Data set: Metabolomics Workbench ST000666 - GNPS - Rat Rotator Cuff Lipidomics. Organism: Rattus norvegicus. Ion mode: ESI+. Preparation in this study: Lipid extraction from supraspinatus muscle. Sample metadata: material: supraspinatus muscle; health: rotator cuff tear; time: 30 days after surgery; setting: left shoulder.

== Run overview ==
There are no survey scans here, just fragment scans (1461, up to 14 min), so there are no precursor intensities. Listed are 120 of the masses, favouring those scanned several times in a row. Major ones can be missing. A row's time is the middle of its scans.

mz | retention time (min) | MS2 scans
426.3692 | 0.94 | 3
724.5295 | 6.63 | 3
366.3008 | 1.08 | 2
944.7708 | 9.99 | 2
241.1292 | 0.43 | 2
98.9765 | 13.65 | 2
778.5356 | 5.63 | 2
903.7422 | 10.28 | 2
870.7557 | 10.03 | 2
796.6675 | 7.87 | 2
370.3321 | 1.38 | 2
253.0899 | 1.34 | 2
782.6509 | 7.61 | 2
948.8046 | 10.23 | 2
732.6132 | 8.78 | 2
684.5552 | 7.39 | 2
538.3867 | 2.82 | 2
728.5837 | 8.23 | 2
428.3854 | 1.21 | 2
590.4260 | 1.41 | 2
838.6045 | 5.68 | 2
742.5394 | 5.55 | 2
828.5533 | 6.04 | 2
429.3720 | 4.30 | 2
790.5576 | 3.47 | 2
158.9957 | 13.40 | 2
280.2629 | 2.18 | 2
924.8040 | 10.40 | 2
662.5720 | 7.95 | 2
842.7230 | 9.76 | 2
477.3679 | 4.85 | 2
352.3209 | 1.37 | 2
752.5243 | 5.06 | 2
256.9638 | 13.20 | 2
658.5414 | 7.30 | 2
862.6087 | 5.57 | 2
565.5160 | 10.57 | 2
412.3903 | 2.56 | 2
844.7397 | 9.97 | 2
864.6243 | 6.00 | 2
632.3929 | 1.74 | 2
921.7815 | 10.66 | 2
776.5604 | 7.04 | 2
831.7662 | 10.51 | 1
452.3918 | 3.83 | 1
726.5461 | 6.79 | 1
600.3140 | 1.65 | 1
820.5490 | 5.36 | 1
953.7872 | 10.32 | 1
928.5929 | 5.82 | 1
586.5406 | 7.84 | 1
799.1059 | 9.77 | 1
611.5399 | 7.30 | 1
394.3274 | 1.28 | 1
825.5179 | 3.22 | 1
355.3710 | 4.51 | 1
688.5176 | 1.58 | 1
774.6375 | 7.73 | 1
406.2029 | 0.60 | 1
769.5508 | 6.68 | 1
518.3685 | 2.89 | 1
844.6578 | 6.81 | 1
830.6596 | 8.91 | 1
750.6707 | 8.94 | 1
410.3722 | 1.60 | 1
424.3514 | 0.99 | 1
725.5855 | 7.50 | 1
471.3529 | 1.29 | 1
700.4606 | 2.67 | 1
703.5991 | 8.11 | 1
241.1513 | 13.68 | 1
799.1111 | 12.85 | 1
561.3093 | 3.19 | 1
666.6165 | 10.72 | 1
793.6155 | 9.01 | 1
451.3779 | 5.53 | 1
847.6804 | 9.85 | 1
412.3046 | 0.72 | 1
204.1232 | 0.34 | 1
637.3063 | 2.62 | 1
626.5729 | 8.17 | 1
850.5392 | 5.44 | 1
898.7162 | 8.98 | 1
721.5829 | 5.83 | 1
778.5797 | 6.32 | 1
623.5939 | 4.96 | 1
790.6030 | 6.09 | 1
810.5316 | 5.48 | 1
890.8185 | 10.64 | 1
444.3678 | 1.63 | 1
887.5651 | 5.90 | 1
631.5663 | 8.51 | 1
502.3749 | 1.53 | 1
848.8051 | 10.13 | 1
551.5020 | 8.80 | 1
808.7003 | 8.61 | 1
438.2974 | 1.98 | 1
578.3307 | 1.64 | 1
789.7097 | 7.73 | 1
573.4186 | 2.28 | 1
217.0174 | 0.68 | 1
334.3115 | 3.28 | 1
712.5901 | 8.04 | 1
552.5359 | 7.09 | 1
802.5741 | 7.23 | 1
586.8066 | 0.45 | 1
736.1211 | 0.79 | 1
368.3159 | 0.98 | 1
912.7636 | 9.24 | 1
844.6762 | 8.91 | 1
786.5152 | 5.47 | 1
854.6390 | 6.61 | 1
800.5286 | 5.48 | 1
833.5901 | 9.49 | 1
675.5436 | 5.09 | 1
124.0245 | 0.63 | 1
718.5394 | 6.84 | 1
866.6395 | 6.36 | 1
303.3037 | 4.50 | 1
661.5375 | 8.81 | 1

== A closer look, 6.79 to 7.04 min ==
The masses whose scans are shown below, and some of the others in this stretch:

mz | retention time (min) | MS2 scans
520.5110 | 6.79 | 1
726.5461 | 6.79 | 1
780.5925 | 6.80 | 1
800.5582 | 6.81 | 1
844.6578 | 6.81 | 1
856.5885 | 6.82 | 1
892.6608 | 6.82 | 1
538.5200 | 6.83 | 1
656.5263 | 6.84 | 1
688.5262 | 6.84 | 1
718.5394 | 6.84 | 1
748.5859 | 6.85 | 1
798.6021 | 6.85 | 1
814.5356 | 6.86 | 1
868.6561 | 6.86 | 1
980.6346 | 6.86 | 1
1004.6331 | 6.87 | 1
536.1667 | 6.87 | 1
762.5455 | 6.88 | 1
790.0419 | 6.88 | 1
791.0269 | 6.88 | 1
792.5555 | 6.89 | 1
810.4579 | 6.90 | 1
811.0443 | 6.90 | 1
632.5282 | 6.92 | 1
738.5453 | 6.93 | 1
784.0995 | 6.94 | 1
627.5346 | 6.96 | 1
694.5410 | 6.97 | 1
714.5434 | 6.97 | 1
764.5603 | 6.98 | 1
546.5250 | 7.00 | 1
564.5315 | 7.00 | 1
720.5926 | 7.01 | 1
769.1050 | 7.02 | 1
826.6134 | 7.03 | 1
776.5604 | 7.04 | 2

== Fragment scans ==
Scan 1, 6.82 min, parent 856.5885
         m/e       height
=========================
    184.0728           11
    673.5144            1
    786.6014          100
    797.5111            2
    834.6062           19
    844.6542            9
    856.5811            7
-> Ion formula probably C48H84NNaO8P+. This scan alone may not settle the call.

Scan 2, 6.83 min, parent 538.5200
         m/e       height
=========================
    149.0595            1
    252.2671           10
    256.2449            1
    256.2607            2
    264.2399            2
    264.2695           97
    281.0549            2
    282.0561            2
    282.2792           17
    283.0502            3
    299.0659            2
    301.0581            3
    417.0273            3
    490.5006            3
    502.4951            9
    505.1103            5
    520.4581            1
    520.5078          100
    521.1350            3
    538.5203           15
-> Cer 18:1;O2/16:0, C34H67NO3, [M+H]+; ceramide by its class-specific fragments.

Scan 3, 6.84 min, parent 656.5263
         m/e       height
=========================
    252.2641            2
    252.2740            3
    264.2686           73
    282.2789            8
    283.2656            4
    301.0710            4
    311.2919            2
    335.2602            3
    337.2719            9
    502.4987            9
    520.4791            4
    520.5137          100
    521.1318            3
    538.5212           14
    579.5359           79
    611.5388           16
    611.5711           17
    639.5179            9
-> Ion formula C41H70NO5+; adduct and structure open. Estimated probability 0.94. Class: Glycerolipids. This scan alone may not settle the call.

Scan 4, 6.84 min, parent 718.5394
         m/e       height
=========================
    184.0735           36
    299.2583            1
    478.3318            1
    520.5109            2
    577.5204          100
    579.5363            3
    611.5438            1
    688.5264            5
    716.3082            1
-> Ion formula C39H77NO8P+; adduct and structure open. Estimated probability 0.99. Class: Glycerophospholipids.

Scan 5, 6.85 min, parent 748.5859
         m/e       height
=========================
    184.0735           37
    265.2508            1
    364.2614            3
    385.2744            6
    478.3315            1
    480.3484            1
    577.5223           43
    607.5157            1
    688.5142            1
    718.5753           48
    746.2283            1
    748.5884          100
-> [M+H]+ of PC 33:0, C41H82NO8P (rule-based lipid annotation). Sum composition; the individual chains are not resolved.

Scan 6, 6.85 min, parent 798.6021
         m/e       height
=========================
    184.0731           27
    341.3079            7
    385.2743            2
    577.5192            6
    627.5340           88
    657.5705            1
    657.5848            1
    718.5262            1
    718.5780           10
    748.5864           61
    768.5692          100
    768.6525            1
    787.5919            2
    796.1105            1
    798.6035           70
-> Ion formula probably C45H85NO8P+. Estimated probability 0.52.

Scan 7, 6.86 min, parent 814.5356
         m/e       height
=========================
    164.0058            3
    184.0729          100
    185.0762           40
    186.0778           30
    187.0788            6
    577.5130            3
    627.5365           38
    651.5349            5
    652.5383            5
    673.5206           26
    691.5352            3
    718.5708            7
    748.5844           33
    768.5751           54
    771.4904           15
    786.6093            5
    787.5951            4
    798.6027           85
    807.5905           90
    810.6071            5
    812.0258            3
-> Ion formula C45H78NNaO8P+; adduct and structure open. Another ion of the same compound would help confirm this.

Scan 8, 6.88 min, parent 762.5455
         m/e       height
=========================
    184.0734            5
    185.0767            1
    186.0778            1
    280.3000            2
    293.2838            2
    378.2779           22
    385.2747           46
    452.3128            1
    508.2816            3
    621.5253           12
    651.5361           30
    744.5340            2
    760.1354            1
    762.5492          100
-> The ion is best explained as C44H77NO7P+.

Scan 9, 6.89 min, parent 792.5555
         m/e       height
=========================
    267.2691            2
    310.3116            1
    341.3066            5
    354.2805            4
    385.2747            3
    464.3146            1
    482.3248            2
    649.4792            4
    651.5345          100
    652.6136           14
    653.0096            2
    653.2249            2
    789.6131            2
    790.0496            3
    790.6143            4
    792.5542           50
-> Level 3: PE 40:6 | C45H78NO8P | [M+H]+.

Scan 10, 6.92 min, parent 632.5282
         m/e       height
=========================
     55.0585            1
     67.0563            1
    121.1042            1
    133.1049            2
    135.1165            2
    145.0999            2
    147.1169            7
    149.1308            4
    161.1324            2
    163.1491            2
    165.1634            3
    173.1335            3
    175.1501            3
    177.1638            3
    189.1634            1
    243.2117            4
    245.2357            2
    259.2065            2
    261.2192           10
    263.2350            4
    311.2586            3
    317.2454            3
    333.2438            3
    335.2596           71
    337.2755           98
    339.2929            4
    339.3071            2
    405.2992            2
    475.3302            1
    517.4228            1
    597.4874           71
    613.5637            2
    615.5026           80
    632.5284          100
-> [M+NH4]+ of DG 18:2_18:3, C39H66O5 (rule-based lipid annotation).

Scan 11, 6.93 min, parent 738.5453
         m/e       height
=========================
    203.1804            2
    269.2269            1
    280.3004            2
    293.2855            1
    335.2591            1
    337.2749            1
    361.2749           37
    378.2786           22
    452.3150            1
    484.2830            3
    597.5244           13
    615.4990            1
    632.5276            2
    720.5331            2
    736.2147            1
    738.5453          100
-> Ion formula C42H77NO7P+; adduct and structure open. Estimated probability 1.00. Class: Glycerophospholipids.

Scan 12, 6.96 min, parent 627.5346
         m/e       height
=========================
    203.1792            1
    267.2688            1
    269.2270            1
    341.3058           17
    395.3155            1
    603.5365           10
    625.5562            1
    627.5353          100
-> Ion formula probably C41H71O4+.

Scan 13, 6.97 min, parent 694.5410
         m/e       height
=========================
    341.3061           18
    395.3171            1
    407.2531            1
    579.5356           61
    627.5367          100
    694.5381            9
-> Ion formula probably C37H77NO8P+.

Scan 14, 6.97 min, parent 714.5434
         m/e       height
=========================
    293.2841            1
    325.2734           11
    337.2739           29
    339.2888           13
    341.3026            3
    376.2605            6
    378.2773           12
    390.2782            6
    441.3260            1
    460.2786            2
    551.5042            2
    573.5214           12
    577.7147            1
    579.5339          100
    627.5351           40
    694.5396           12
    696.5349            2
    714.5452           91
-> Likely formula C40H76NO7P ([M+H]+, ion C40H77NO7P+). Estimated probability 0.77. Class: Glycerophospholipids. This scan alone may not settle the call.

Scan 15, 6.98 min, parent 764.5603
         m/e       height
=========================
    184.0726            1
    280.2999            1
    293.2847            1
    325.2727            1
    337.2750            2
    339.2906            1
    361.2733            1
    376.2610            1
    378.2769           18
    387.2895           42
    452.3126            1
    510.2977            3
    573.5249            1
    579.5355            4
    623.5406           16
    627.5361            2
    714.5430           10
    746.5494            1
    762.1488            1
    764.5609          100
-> Likely formula C44H78NO7P ([M+H]+, ion C44H79NO7P+). Estimated probability 0.97. Class: Glycerophospholipids.

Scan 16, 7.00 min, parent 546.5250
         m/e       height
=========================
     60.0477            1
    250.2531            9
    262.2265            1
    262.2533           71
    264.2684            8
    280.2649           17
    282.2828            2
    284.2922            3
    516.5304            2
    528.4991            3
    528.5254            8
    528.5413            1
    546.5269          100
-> Tentatively the lipid Cer 36:2;O2 (C36H69NO3, [M+H-H2O]+). Estimated probability 0.62.

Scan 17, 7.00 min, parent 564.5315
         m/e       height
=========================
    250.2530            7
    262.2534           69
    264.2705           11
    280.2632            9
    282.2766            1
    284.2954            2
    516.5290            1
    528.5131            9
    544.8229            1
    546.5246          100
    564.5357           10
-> Tentatively the lipid Cer 36:2;O2 (C36H69NO3, [M+H]+). Estimated probability 0.58.

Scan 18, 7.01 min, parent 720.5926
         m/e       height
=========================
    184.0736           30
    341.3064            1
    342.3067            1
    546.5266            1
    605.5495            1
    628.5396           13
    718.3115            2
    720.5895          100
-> Lipid: PC O-32:0 (C40H82NO7P, [M+H]+). Only the total of carbons and double bonds is known.

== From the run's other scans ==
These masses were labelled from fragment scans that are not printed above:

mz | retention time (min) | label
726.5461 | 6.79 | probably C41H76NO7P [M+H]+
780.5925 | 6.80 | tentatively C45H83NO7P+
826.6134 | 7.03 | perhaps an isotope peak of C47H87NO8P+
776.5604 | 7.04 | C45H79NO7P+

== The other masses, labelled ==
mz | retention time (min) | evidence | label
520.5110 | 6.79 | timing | probably [M+H-H2O]+ of the molecule that gives 538.5200 (Cer 18:1;O2/16:0)
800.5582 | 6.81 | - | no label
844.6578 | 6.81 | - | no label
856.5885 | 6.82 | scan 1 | tentatively C48H84NNaO8P+
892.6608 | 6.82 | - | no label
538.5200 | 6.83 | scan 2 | Cer 18:1;O2/16:0, C34H67NO3 [M+H]+
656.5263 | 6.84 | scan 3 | probably C41H70NO5+
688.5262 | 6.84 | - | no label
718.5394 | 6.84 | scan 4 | C39H77NO8P+
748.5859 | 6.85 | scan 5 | PC 33:0, C41H82NO8P [M+H]+
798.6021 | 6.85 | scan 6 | tentatively C45H85NO8P+
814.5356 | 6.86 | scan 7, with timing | probably [M+Na]+ of the molecule that gives 792.5555 (PE 40:6)
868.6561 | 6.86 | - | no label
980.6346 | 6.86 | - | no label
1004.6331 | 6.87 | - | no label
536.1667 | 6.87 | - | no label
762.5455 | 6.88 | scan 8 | C44H77NO7P+
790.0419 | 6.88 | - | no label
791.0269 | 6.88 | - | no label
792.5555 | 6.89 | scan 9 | PE 40:6, C45H78NO8P [M+H]+
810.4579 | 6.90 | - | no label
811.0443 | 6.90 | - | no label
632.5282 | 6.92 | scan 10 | DG 18:2_18:3, C39H66O5 [M+NH4]+
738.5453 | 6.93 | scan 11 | C42H77NO7P+
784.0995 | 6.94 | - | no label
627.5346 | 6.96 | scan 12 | tentatively C41H71O4+
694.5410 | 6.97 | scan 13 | tentatively C37H77NO8P+
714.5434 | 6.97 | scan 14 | probably C40H76NO7P [M+H]+
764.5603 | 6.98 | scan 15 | probably C44H78NO7P [M+H]+
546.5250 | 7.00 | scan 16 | tentatively Cer 36:2;O2, C36H69NO3 [M+H-H2O]+
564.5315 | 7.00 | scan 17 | tentatively Cer 36:2;O2, C36H69NO3 [M+H]+
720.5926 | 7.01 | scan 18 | PC O-32:0, C40H82NO7P [M+H]+
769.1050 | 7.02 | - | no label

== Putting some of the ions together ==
- At 6.83 min, 2 masses probably come from one molecule, Cer 18:1;O2/16:0 (C34H67NO3): 538.5200 [M+H]+ and 520.5110 [M+H-H2O]+.
- At 6.89 min, 2 masses probably come from one molecule, PE 40:6 (C45H78NO8P): 792.5555 [M+H]+ and 814.5356 [M+Na]+.